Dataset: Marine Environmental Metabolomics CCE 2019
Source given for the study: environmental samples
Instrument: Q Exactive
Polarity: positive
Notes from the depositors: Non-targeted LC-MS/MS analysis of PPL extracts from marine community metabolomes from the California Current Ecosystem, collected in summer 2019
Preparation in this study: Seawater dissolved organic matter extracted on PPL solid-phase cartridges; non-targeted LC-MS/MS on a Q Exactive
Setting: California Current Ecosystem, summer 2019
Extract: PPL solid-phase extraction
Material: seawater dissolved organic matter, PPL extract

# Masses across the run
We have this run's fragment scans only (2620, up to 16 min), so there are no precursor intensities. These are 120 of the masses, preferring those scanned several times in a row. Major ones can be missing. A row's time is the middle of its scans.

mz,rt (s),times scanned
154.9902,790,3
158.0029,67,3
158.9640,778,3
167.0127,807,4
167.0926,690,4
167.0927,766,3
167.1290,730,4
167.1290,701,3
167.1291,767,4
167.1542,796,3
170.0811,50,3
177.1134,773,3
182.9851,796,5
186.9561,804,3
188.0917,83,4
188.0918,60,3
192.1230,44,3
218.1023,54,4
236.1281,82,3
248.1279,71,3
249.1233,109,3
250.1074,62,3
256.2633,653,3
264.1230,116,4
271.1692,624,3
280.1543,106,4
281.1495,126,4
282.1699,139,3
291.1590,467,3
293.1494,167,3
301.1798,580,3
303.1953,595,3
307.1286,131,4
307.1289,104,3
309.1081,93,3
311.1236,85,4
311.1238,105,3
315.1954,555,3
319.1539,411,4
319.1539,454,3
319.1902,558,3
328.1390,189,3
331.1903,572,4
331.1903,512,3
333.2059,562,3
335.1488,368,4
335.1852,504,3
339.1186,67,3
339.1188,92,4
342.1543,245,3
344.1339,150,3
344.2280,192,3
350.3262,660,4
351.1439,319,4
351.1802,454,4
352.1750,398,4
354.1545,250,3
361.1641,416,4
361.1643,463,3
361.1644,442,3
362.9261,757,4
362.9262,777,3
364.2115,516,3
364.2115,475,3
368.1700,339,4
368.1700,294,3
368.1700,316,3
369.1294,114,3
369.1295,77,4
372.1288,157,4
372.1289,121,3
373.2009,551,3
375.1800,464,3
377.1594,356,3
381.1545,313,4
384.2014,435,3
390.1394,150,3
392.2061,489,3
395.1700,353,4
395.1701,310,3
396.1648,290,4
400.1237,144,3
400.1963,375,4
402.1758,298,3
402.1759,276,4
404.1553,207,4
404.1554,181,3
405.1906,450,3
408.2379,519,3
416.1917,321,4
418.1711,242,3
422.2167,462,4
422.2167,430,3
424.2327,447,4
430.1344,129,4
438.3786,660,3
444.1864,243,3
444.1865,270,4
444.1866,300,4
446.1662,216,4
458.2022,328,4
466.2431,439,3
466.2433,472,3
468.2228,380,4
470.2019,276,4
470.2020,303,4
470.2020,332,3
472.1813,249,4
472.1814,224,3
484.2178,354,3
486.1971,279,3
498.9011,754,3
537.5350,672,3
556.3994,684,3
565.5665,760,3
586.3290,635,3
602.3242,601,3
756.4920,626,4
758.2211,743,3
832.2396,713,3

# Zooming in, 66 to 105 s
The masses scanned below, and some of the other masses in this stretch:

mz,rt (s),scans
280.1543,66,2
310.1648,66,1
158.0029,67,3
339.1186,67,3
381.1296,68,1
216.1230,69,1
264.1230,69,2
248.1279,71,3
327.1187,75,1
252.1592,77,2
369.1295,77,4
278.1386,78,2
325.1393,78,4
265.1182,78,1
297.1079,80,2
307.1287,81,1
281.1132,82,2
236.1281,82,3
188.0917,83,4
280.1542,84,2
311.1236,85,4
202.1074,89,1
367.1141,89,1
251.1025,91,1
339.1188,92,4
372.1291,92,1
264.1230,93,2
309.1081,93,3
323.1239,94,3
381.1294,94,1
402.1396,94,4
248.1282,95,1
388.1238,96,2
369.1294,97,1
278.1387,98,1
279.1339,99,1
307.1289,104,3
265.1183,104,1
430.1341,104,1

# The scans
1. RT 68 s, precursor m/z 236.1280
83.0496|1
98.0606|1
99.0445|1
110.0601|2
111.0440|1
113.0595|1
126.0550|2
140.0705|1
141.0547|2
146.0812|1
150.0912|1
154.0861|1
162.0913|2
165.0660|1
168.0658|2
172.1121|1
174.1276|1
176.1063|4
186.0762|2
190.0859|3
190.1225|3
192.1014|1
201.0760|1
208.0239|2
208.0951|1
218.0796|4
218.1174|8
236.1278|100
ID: Composition C13H18NO3+; not identified further. (p = 1.00).
Peaks: 236.1278: C13H18NO3+ precursor | 218.1174: C13H16NO2+ loss of H2O | 190.1225: C12H16NO+ loss of CH2O2 | 190.0859: C11H12NO2+ loss of C2H6O | 174.1276: C12H16N+ loss of CH2O3 | 172.1121: C12H14N+ loss of CH2O2 + H2O | 168.0658: C8H10NO3+ loss of C5H8 | 162.0913: C10H12NO+ loss of C3H6O2 | 154.0861: C8H12NO2+ loss of C5H6O | 150.0912: C9H12NO+ loss of C4H6O2 | 146.0812: C6H12NO3+ loss of C7H6 | 141.0547: C7H9O3+ loss of C6H9N | 140.0705: C7H10NO2+ loss of C6H8O | 126.0550: C6H8NO2+ | 113.0595: C6H9O2+ | 111.0440: C6H7O2+ | 110.0601: C6H8NO+ | 99.0445: C5H7O2+ | 98.0606: C5H8NO+ | 83.0496: C5H7O+

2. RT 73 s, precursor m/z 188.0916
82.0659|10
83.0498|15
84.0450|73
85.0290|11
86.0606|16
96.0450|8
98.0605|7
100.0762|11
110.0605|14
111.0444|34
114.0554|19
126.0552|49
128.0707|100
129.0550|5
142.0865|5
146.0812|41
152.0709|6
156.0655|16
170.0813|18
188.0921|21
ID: Composition C8H14NO4+; not identified further. (p = 1.00). Likely class: Organooxygen compounds.
Peaks: 188.0921: C8H14NO4+ precursor | 170.0813: C8H12NO3+ loss of H2O | 156.0655: C7H10NO3+ loss of CH4O | 152.0709: C8H10NO2+ loss of 2 H2O | 146.0812: C6H12NO3+ loss of C2H2O | 142.0865: C7H12NO2+ loss of CH2O2 | 129.0550: C6H9O3+ loss of C2H5NO | 128.0707: C6H10NO2+ loss of C2H4O2 | 126.0552: C6H8NO2+ loss of C2H6O2 | 114.0554: C5H8NO2+ loss of C3H6O2 | 111.0444: C6H7O2+ loss of C2H7NO2 | 110.0605: C6H8NO+ loss of C2H6O3 | 100.0762: C5H10NO+ loss of C3H4O3 | 98.0605: C5H8NO+ loss of C3H6O3 | 96.0450: C5H6NO+ loss of C3H8O3 | 86.0606: C4H8NO+ | 85.0290: C4H5O2+ | 84.0450: C4H6NO+ | 83.0498: C5H7O+ | 82.0659: C5H8N+

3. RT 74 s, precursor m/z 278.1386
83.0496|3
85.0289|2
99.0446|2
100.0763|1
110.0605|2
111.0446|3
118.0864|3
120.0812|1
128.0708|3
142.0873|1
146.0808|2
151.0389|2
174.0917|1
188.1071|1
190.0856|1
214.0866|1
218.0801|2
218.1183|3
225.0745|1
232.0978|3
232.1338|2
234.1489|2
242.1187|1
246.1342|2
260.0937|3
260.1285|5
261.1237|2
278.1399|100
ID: Composition C15H20NO4+; not identified further. (p = 0.99).
Peaks: 278.1399: C15H20NO4+ precursor | 260.1285: C15H18NO3+ loss of H2O | 242.1187: C15H16NO2+ loss of 2 H2O | 234.1489: C14H20NO2+ loss of CO2 | 232.1338: C14H18NO2+ loss of CH2O2 | 232.0978: C13H14NO3+ loss of C2H6O | 218.1183: C13H16NO2+ loss of C2H4O2 | 214.0866: C13H12NO2+ | 188.1071: C12H14NO+ loss of C3H6O3 | 174.0917: C11H12NO+ | 151.0389: C8H7O3+ | 146.0808: C6H12NO3+ | 142.0873: C7H12NO2+ | 128.0708: C6H10NO2+ | 120.0812: C8H10N+ | 118.0864: C5H12NO2+ | 111.0446: C6H7O2+ | 110.0605: C6H8NO+ | 100.0763: C5H10NO+ | 99.0446: C5H7O2+ | 85.0289: C4H5O2+ | 83.0496: C5H7O+

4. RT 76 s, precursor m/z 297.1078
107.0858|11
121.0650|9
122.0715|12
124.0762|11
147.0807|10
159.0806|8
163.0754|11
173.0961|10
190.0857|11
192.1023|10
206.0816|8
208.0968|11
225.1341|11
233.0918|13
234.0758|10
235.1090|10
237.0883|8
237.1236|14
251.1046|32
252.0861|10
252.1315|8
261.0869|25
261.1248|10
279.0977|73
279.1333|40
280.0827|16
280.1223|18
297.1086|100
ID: Composition C13H17N2O6+; not identified further. (p = 1.00).
Peaks: 297.1086: C13H17N2O6+ precursor | 280.0827: C13H14NO6+ loss of NH3 | 279.0977: C13H15N2O5+ loss of H2O | 261.0869: C13H13N2O4+ loss of 2 H2O | 237.0883: C11H13N2O4+ loss of C2H4O2 | 235.1090: C12H15N2O3+ loss of CH2O3 | 234.0758: C12H12NO4+ loss of CH5NO2 | 208.0968: C11H14NO3+ loss of C2H3NO3 | 206.0816: C11H12NO3+ loss of C2H5NO3 | 192.1023: C11H14NO2+ | 173.0961: C12H13O+ | 163.0754: C10H11O2+ | 159.0806: C11H11O+ | 147.0807: C10H11O+ | 124.0762: C7H10NO+ | 121.0650: C8H9O+ | 107.0858: C8H11+

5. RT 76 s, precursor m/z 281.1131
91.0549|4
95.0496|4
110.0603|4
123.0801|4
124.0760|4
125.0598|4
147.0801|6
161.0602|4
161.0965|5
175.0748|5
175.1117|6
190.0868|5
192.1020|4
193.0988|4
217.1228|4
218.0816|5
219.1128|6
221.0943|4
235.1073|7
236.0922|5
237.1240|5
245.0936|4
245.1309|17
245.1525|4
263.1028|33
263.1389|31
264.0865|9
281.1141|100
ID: Composition C13H17N2O5+; not identified further. (p = 0.99).
Peaks: 281.1141: C13H17N2O5+ precursor | 264.0865: C13H14NO5+ loss of NH3 | 263.1028: C13H15N2O4+ loss of H2O | 245.0936: C13H13N2O3+ loss of 2 H2O | 237.1240: C12H17N2O3+ loss of CO2 | 236.0922: C12H14NO4+ loss of CH3NO | 219.1128: C12H15N2O2+ loss of CH2O3 | 218.0816: C12H12NO3+ loss of CH5NO2 | 192.1020: C11H14NO2+ loss of C2H3NO3 | 190.0868: C11H12NO2+ loss of C2H5NO3 | 175.1117: C12H15O+ | 161.0965: C11H13O+ | 161.0602: C10H9O2+ | 147.0801: C10H11O+ | 125.0598: C7H9O2+ | 124.0760: C7H10NO+ | 123.0801: C8H11O+ | 110.0603: C6H8NO+ | 95.0496: C6H7O+ | 91.0549: C7H7+

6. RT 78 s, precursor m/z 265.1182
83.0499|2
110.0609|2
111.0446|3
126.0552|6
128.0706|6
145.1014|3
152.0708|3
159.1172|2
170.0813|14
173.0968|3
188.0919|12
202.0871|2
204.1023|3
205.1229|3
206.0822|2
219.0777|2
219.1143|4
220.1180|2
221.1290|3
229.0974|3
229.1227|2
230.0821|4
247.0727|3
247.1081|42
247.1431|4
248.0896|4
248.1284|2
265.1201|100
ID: Composition C13H17N2O4+; not identified further. (p = 1.00).
Peaks: 265.1201: C13H17N2O4+ precursor | 247.1081: C13H15N2O3+ loss of H2O | 230.0821: C13H12NO3+ loss of H2O + NH3 | 229.0974: C13H13N2O2+ loss of 2 H2O | 221.1290: C12H17N2O2+ loss of CO2 | 219.1143: C12H15N2O2+ loss of CH2O2 | 219.0777: C11H11N2O3+ loss of C2H6O | 206.0822: C11H12NO3+ loss of C2H5NO | 204.1023: C12H14NO2+ loss of CH3NO2 | 202.0871: C12H12NO2+ loss of CH5NO2 | 188.0919: C8H14NO4+ loss of C5H3N | 173.0968: C12H13O+ loss of CH4N2O3 | 170.0813: C8H12NO3+ loss of C5H5NO | 159.1172: C12H15+ | 152.0708: C8H10NO2+ | 128.0706: C6H10NO2+ | 126.0552: C6H8NO2+ | 111.0446: C6H7O2+ | 110.0609: C6H8NO+ | 83.0499: C5H7O+

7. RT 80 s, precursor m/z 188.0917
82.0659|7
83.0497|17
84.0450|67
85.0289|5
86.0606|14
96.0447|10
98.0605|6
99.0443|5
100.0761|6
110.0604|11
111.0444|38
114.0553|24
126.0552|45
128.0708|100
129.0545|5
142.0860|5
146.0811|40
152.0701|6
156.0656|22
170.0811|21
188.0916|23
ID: Composition C8H14NO4+; not identified further. (p = 1.00). Likely class: Organooxygen compounds.
Peaks: 188.0916: C8H14NO4+ precursor | 170.0811: C8H12NO3+ loss of H2O | 156.0656: C7H10NO3+ loss of CH4O | 152.0701: C8H10NO2+ loss of 2 H2O | 146.0811: C6H12NO3+ loss of C2H2O | 142.0860: C7H12NO2+ loss of CH2O2 | 129.0545: C6H9O3+ loss of C2H5NO | 128.0708: C6H10NO2+ loss of C2H4O2 | 126.0552: C6H8NO2+ loss of C2H6O2 | 114.0553: C5H8NO2+ loss of C3H6O2 | 111.0444: C6H7O2+ loss of C2H7NO2 | 110.0604: C6H8NO+ loss of C2H6O3 | 100.0761: C5H10NO+ loss of C3H4O3 | 99.0443: C5H7O2+ loss of C3H7NO2 | 98.0605: C5H8NO+ loss of C3H6O3 | 96.0447: C5H6NO+ loss of C3H8O3 | 86.0606: C4H8NO+ | 85.0289: C4H5O2+ | 84.0450: C4H6NO+ | 83.0497: C5H7O+ | 82.0659: C5H8N+

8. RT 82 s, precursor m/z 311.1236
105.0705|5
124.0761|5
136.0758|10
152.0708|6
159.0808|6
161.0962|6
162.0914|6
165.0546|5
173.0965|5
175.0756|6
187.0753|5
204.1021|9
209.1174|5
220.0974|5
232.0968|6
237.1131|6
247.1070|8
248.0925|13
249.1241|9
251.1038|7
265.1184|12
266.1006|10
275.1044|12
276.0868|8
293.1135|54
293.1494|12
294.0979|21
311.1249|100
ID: Ion C14H19N2O6+, likely [M+H]+ of C14H18N2O6; structure open. (p = 0.85).
Peaks: 311.1249: C14H19N2O6+ precursor | 294.0979: C14H16NO6+ loss of NH3 | 293.1135: C14H17N2O5+ loss of H2O | 276.0868: C14H14NO5+ loss of H2O + NH3 | 275.1044: C14H15N2O4+ loss of 2 H2O | 265.1184: C13H17N2O4+ loss of CH2O2 | 251.1038: C12H15N2O4+ loss of C2H4O2 | 249.1241: C13H17N2O3+ loss of CH2O3 | 248.0925: C13H14NO4+ loss of CH5NO2 | 237.1131: C13H17O4+ loss of CH2N2O2 | 232.0968: C13H14NO3+ loss of CH5NO3 | 220.0974: C12H14NO3+ loss of C2H5NO3 | 209.1174: C12H17O3+ | 204.1021: C12H14NO2+ | 187.0753: C12H11O2+ | 175.0756: C11H11O2+ | 173.0965: C12H13O+ | 165.0546: C9H9O3+ | 162.0914: C10H12NO+ | 161.0962: C11H13O+ | 159.0808: C11H11O+ | 152.0708: C8H10NO2+ | 136.0758: C8H10NO+ | 124.0761: C7H10NO+ | 105.0705: C8H9+

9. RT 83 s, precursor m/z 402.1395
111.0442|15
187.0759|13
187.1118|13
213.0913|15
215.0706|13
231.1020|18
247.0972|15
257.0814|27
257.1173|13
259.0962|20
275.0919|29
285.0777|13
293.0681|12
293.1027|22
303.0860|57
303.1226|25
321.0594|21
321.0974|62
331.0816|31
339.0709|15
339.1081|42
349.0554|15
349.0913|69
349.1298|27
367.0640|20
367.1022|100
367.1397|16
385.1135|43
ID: Ion C17H24NO10+, likely [M+NH4]+ of C17H20O10; structure open. (p = 0.97).
Peaks: 385.1135: C17H21O10+ loss of NH3 | 367.1022: C17H19O9+ loss of H2O + NH3 | 339.1081: C16H19O8+ loss of CH5NO2 | 339.0709: C15H15O9+ | 331.0816: C17H15O7+ | 321.0974: C16H17O7+ | 303.0860: C16H15O6+ | 293.1027: C15H17O6+ | 285.0777: C16H13O5+ | 275.0919: C15H15O5+ | 259.0962: C15H15O4+ | 257.1173: C16H17O3+ | 257.0814: C15H13O4+ | 247.0972: C14H15O4+ | 231.1020: C14H15O3+ | 215.0706: C13H11O3+ | 213.0913: C14H13O2+ | 187.1118: C13H15O+ | 187.0759: C12H11O2+ | 111.0442: C6H7O2+

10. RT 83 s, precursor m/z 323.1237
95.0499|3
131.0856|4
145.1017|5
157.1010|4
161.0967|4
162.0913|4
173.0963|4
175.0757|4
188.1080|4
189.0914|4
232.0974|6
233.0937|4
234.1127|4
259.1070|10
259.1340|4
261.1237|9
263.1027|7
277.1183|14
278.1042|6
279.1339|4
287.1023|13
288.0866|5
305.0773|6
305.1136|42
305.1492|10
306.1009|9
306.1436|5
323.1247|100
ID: Composition C15H19N2O6+; not identified further. (p = 0.99).
Peaks: 323.1247: C15H19N2O6+ precursor | 305.1136: C15H17N2O5+ loss of H2O | 288.0866: C15H14NO5+ loss of H2O + NH3 | 287.1023: C15H15N2O4+ loss of 2 H2O | 279.1339: C14H19N2O4+ loss of CO2 | 278.1042: C14H16NO5+ loss of CH3NO | 277.1183: C14H17N2O4+ loss of CH2O2 | 263.1027: C13H15N2O4+ loss of C2H4O2 | 261.1237: C14H17N2O3+ loss of CH2O3 | 234.1127: C13H16NO3+ loss of C2H3NO3 | 233.0937: C12H13N2O3+ loss of C3H6O3 | 232.0974: C13H14NO3+ loss of C2H5NO3 | 189.0914: C12H13O2+ | 188.1080: C12H14NO+ | 175.0757: C11H11O2+ | 173.0963: C12H13O+ | 162.0913: C10H12NO+ | 161.0967: C11H13O+ | 157.1010: C12H13+ | 131.0856: C10H11+ | 95.0499: C6H7O+

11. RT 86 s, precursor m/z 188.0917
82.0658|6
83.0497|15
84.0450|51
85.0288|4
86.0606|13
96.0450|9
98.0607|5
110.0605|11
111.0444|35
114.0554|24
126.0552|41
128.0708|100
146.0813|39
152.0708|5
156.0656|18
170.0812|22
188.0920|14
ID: Composition C8H14NO4+; not identified further. (p = 1.00). Likely class: Organooxygen compounds.
Peaks: 188.0920: C8H14NO4+ precursor | 170.0812: C8H12NO3+ loss of H2O | 156.0656: C7H10NO3+ loss of CH4O | 152.0708: C8H10NO2+ loss of 2 H2O | 146.0813: C6H12NO3+ loss of C2H2O | 128.0708: C6H10NO2+ loss of C2H4O2 | 126.0552: C6H8NO2+ loss of C2H6O2 | 114.0554: C5H8NO2+ loss of C3H6O2 | 111.0444: C6H7O2+ loss of C2H7NO2 | 110.0605: C6H8NO+ loss of C2H6O3 | 98.0607: C5H8NO+ loss of C3H6O3 | 96.0450: C5H6NO+ loss of C3H8O3 | 86.0606: C4H8NO+ | 85.0288: C4H5O2+ | 84.0450: C4H6NO+ | 83.0497: C5H7O+ | 82.0658: C5H8N+

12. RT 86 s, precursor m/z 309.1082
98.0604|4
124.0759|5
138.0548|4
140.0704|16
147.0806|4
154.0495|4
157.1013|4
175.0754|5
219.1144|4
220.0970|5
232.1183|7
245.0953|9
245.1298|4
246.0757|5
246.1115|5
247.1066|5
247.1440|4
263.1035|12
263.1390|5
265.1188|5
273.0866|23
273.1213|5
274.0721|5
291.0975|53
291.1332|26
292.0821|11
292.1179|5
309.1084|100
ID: Composition C14H17N2O6+; not identified further. (p = 1.00).
Peaks: 309.1084: C14H17N2O6+ precursor | 292.0821: C14H14NO6+ loss of NH3 | 291.0975: C14H15N2O5+ loss of H2O | 274.0721: C14H12NO5+ loss of H2O + NH3 | 265.1188: C13H17N2O4+ loss of CO2 | 263.1035: C13H15N2O4+ loss of CH2O2 | 220.0970: C12H14NO3+ loss of C2H3NO3 | 219.1144: C12H15N2O2+ loss of C2H2O4 | 175.0754: C11H11O2+ | 157.1013: C12H13+ | 154.0495: C7H8NO3+ | 147.0806: C10H11O+ | 140.0704: C7H10NO2+ | 138.0548: C7H8NO2+ | 124.0759: C7H10NO+ | 98.0604: C5H8NO+

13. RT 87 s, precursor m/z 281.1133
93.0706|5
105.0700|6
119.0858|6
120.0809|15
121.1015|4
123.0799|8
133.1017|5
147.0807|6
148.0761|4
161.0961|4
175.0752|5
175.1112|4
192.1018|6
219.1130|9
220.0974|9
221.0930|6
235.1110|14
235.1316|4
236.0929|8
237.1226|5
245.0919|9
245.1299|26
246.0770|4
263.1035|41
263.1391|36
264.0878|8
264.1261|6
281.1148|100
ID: Composition C13H17N2O5+; not identified further. (p = 0.99).
Peaks: 281.1148: C13H17N2O5+ precursor | 264.0878: C13H14NO5+ loss of NH3 | 263.1035: C13H15N2O4+ loss of H2O | 246.0770: C13H12NO4+ loss of H2O + NH3 | 245.0919: C13H13N2O3+ loss of 2 H2O | 236.0929: C12H14NO4+ loss of CH3NO | 221.0930: C11H13N2O3+ loss of C2H4O2 | 220.0974: C12H14NO3+ loss of CH3NO2 | 219.1130: C12H15N2O2+ loss of CH2O3 | 192.1018: C11H14NO2+ loss of C2H3NO3 | 175.0752: C11H11O2+ | 161.0961: C11H13O+ | 148.0761: C9H10NO+ | 147.0807: C10H11O+ | 133.1017: C10H13+ | 123.0799: C8H11O+ | 121.1015: C9H13+ | 120.0809: C8H10N+ | 119.0858: C9H11+ | 105.0700: C8H9+ | 93.0706: C7H9+

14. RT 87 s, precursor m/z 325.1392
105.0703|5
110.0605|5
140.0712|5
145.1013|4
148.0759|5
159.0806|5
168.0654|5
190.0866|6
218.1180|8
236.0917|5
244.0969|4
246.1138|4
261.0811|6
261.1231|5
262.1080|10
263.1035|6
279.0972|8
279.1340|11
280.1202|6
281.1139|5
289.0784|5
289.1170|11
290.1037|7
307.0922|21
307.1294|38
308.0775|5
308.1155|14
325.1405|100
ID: Composition C15H21N2O6+; not identified further. (p = 0.99).
Peaks: 325.1405: C15H21N2O6+ precursor | 307.1294: C15H19N2O5+ loss of H2O | 290.1037: C15H16NO5+ loss of H2O + NH3 | 281.1139: C13H17N2O5+ loss of C2H4O | 279.1340: C14H19N2O4+ loss of CH2O2 | 263.1035: C13H15N2O4+ loss of C2H6O2 | 262.1080: C14H16NO4+ loss of CH5NO2 | 261.1231: C14H17N2O3+ loss of CH2O2 + H2O | 246.1138: C14H16NO3+ loss of CH5NO3 | 244.0969: C14H14NO3+ | 236.0917: C12H14NO4+ loss of C3H7NO2 | 218.1180: C13H16NO2+ | 190.0866: C11H12NO2+ | 168.0654: C8H10NO3+ | 159.0806: C11H11O+ | 148.0759: C9H10NO+ | 140.0712: C7H10NO2+ | 110.0605: C6H8NO+ | 105.0703: C8H9+

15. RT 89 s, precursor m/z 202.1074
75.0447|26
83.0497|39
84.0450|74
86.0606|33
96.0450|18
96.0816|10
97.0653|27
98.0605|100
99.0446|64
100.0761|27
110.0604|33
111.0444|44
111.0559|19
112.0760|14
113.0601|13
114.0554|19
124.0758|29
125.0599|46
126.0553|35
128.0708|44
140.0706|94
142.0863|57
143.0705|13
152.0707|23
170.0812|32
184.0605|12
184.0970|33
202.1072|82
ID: Composition C9H16NO4+; not identified further. (p = 1.00).
Peaks: 202.1072: C9H16NO4+ precursor | 184.0970: C9H14NO3+ loss of H2O | 170.0812: C8H12NO3+ loss of CH4O | 152.0707: C8H10NO2+ | 143.0705: C7H11O3+ loss of C2H5NO | 142.0863: C7H12NO2+ loss of C2H4O2 | 140.0706: C7H10NO2+ loss of C2H6O2 | 128.0708: C6H10NO2+ loss of C3H6O2 | 126.0553: C6H8NO2+ loss of C3H8O2 | 125.0599: C7H9O2+ loss of C2H7NO2 | 124.0758: C7H10NO+ loss of C2H6O3 | 114.0554: C5H8NO2+ loss of C4H8O2 | 113.0601: C6H9O2+ loss of C3H7NO2 | 112.0760: C6H10NO+ loss of C3H6O3 | 111.0444: C6H7O2+ loss of C3H9NO2 | 110.0604: C6H8NO+ loss of C3H8O3 | 100.0761: C5H10NO+ | 99.0446: C5H7O2+ | 98.0605: C5H8NO+ | 97.0653: C6H9O+ | 96.0816: C6H10N+ | 96.0450: C5H6NO+ | 86.0606: C4H8NO+ | 84.0450: C4H6NO+ | 83.0497: C5H7O+ | 75.0447: C3H7O2+

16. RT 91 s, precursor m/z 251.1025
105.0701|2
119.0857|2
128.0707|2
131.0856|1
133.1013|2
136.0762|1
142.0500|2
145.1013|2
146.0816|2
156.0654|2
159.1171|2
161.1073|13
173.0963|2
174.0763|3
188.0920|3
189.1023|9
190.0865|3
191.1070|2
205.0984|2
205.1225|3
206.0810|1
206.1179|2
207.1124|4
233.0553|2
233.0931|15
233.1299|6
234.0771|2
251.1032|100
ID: Composition C12H15N2O4+; not identified further. (p = 0.99).
Peaks: 251.1032: C12H15N2O4+ precursor | 234.0771: C12H12NO4+ loss of NH3 | 233.0931: C12H13N2O3+ loss of H2O | 206.0810: C11H12NO3+ loss of CH3NO | 205.0984: C11H13N2O2+ loss of CH2O2 | 190.0865: C11H12NO2+ loss of CH3NO2 | 189.1023: C11H13N2O+ loss of CH2O3 | 174.0763: C7H12NO4+ loss of C5H3N | 161.1073: C10H13N2+ loss of C2H2O4 | 156.0654: C7H10NO3+ loss of C5H5NO | 146.0816: C6H12NO3+ | 142.0500: C6H8NO3+ | 136.0762: C8H10NO+ | 133.1013: C10H13+ | 131.0856: C10H11+ | 128.0707: C6H10NO2+ | 119.0857: C9H11+ | 105.0701: C8H9+

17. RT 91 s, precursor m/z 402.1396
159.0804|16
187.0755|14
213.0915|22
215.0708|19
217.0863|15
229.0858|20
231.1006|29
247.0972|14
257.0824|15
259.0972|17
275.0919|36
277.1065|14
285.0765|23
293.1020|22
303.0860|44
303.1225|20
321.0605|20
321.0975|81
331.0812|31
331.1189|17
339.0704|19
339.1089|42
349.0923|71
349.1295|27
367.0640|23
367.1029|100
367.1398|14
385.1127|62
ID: Ion C17H24NO10+, likely [M+NH4]+ of C17H20O10; structure open. (p = 0.98).
Peaks: 385.1127: C17H21O10+ loss of NH3 | 367.1029: C17H19O9+ loss of H2O + NH3 | 349.0923: C17H17O8+ loss of 2 H2O + NH3 | 339.1089: C16H19O8+ loss of CH5NO2 | 331.0812: C17H15O7+ | 321.0975: C16H17O7+ | 321.0605: C15H13O8+ | 303.0860: C16H15O6+ | 293.1020: C15H17O6+ | 285.0765: C16H13O5+ | 275.0919: C15H15O5+ | 259.0972: C15H15O4+ | 257.0824: C15H13O4+ | 247.0972: C14H15O4+ | 229.0858: C14H13O3+ | 217.0863: C13H13O3+ | 215.0708: C13H11O3+ | 213.0915: C14H13O2+ | 187.0755: C12H11O2+ | 159.0804: C11H11O+

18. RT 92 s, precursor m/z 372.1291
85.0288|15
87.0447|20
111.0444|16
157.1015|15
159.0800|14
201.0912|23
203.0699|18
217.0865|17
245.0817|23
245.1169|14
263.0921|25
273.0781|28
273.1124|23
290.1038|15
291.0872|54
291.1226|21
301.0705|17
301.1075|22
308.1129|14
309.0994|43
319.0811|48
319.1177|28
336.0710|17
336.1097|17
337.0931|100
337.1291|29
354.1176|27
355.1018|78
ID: Composition C16H22NO9+; not identified further. (p = 1.00).
Peaks: 337.0931: C16H17O8+ loss of H2O + NH3 | 336.1097: C16H18NO7+ loss of 2 H2O | 319.0811: C16H15O7+ loss of 2 H2O + NH3 | 308.1129: C15H18NO6+ loss of CH2O2 + H2O | 301.0705: C16H13O6+ | 291.0872: C15H15O6+ | 290.1038: C15H16NO5+ | 263.0921: C14H15O5+ | 245.1169: C15H17O3+ | 245.0817: C14H13O4+ | 217.0865: C13H13O3+ | 203.0699: C12H11O3+ | 201.0912: C13H13O2+ | 159.0800: C11H11O+ | 157.1015: C12H13+ | 111.0444: C6H7O2+ | 87.0447: C4H7O2+ | 85.0288: C4H5O2+

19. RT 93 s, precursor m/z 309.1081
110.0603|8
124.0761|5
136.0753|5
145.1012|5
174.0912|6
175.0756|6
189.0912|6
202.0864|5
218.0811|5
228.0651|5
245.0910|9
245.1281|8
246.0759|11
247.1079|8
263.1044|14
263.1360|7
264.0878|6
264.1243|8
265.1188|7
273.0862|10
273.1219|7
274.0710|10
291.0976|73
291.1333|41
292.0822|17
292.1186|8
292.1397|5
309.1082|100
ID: Composition C14H17N2O6+; not identified further. (p = 1.00).
Peaks: 309.1082: C14H17N2O6+ precursor | 292.0822: C14H14NO6+ loss of NH3 | 291.0976: C14H15N2O5+ loss of H2O | 274.0710: C14H12NO5+ loss of H2O + NH3 | 265.1188: C13H17N2O4+ loss of CO2 | 264.0878: C13H14NO5+ loss of CH3NO | 263.1044: C13H15N2O4+ loss of CH2O2 | 247.1079: C13H15N2O3+ loss of CH2O3 | 246.0759: C13H12NO4+ loss of CH5NO2 | 245.0910: C10H15NO6+• | 218.0811: C12H12NO3+ loss of C2H5NO3 | 202.0864: C12H12NO2+ | 189.0912: C12H13O2+ | 175.0756: C11H11O2+ | 174.0912: C11H12NO+ | 136.0753: C8H10NO+ | 124.0761: C7H10NO+ | 110.0603: C6H8NO+

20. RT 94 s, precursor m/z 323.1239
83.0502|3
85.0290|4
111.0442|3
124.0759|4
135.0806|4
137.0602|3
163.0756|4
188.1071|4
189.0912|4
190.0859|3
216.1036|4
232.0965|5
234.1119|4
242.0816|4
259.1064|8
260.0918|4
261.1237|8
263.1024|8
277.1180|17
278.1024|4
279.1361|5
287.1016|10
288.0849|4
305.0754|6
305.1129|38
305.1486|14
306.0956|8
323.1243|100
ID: Composition C15H19N2O6+; not identified further. (p = 0.99).
Peaks: 323.1243: C15H19N2O6+ precursor | 305.1129: C15H17N2O5+ loss of H2O | 278.1024: C14H16NO5+ loss of CH3NO | 277.1180: C14H17N2O4+ loss of CH2O2 | 263.1024: C13H15N2O4+ loss of C2H4O2 | 261.1237: C14H17N2O3+ loss of CH2O3 | 260.0918: C14H14NO4+ loss of CH5NO2 | 259.1064: C11H17NO6+• | 242.0816: C14H12NO3+ | 190.0859: C11H12NO2+ | 189.0912: C12H13O2+ | 188.1071: C12H14NO+ | 163.0756: C10H11O2+ | 137.0602: C8H9O2+ | 135.0806: C9H11O+ | 124.0759: C7H10NO+ | 111.0442: C6H7O2+ | 85.0290: C4H5O2+ | 83.0502: C5H7O+

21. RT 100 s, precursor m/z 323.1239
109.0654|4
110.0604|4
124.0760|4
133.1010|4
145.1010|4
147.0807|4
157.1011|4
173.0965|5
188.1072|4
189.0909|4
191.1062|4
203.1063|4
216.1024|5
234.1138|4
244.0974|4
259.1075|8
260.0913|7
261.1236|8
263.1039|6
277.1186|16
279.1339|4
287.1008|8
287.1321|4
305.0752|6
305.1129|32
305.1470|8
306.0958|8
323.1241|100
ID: Composition C15H19N2O6+; not identified further. (p = 0.99).
Peaks: 323.1241: C15H19N2O6+ precursor | 305.1129: C15H17N2O5+ loss of H2O | 279.1339: C14H19N2O4+ loss of CO2 | 277.1186: C14H17N2O4+ loss of CH2O2 | 263.1039: C13H15N2O4+ loss of C2H4O2 | 261.1236: C14H17N2O3+ loss of CH2O3 | 259.1075: C14H15N2O3+ loss of CH2O2 + H2O | 244.0974: C14H14NO3+ loss of CH5NO3 | 234.1138: C13H16NO3+ loss of C2H3NO3 | 216.1024: C13H14NO2+ | 203.1063: C13H15O2+ | 189.0909: C12H13O2+ | 188.1072: C12H14NO+ | 173.0965: C12H13O+ | 157.1011: C12H13+ | 147.0807: C10H11O+ | 133.1010: C10H13+ | 124.0760: C7H10NO+ | 110.0604: C6H8NO+ | 109.0654: C7H9O+

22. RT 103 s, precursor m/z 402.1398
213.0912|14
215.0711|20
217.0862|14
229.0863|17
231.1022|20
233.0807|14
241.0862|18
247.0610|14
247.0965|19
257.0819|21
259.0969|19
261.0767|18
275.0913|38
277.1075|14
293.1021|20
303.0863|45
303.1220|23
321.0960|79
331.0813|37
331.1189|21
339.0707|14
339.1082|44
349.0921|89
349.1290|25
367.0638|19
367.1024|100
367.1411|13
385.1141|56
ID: Ion C17H24NO10+, likely [M+NH4]+ of C17H20O10; structure open. (p = 0.98).
Peaks: 385.1141: C17H21O10+ loss of NH3 | 367.1024: C17H19O9+ loss of H2O + NH3 | 349.0921: C17H17O8+ loss of 2 H2O + NH3 | 339.1082: C16H19O8+ loss of CH5NO2 | 339.0707: C15H15O9+ | 331.0813: C17H15O7+ | 303.0863: C16H15O6+ | 293.1021: C15H17O6+ | 277.1075: C15H17O5+ | 275.0913: C15H15O5+ | 261.0767: C14H13O5+ | 259.0969: C15H15O4+ | 257.0819: C15H13O4+ | 247.0965: C14H15O4+ | 241.0862: C15H13O3+ | 233.0807: C13H13O4+ | 231.1022: C14H15O3+ | 229.0863: C14H13O3+ | 217.0862: C13H13O3+ | 215.0711: C13H11O3+ | 213.0912: C14H13O2+

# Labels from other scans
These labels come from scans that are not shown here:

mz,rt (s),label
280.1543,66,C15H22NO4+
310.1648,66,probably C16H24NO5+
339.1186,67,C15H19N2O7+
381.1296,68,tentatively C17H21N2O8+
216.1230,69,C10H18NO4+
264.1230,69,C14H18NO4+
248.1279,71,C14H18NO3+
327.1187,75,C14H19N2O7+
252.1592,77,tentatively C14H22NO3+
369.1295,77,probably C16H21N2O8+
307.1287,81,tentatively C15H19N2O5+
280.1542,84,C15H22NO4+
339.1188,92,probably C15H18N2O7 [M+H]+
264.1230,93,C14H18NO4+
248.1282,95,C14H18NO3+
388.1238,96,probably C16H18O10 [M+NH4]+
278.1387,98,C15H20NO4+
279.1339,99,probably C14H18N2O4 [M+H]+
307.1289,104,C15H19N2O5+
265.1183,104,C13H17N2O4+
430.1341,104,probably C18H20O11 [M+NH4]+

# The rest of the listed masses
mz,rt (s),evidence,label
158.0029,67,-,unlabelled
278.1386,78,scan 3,C15H20NO4+
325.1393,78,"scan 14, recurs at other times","C15H21N2O6+ (perhaps background, or a peak's tail)"
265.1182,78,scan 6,C13H17N2O4+
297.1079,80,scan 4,C13H17N2O6+
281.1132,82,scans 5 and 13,C13H17N2O5+
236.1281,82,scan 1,C13H18NO3+
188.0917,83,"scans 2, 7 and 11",C8H14NO4+
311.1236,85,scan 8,probably C14H18N2O6 [M+H]+
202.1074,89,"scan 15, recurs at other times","C9H16NO4+ (perhaps background, or a peak's tail)"
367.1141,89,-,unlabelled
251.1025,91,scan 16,C12H15N2O4+
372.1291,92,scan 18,C16H22NO9+
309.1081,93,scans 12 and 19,C14H17N2O6+
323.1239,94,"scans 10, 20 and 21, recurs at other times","C15H19N2O6+ (perhaps background, or a peak's tail)"
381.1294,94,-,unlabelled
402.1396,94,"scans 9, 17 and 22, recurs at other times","probably C17H20O10 [M+NH4]+ (perhaps background, or a peak's tail)"
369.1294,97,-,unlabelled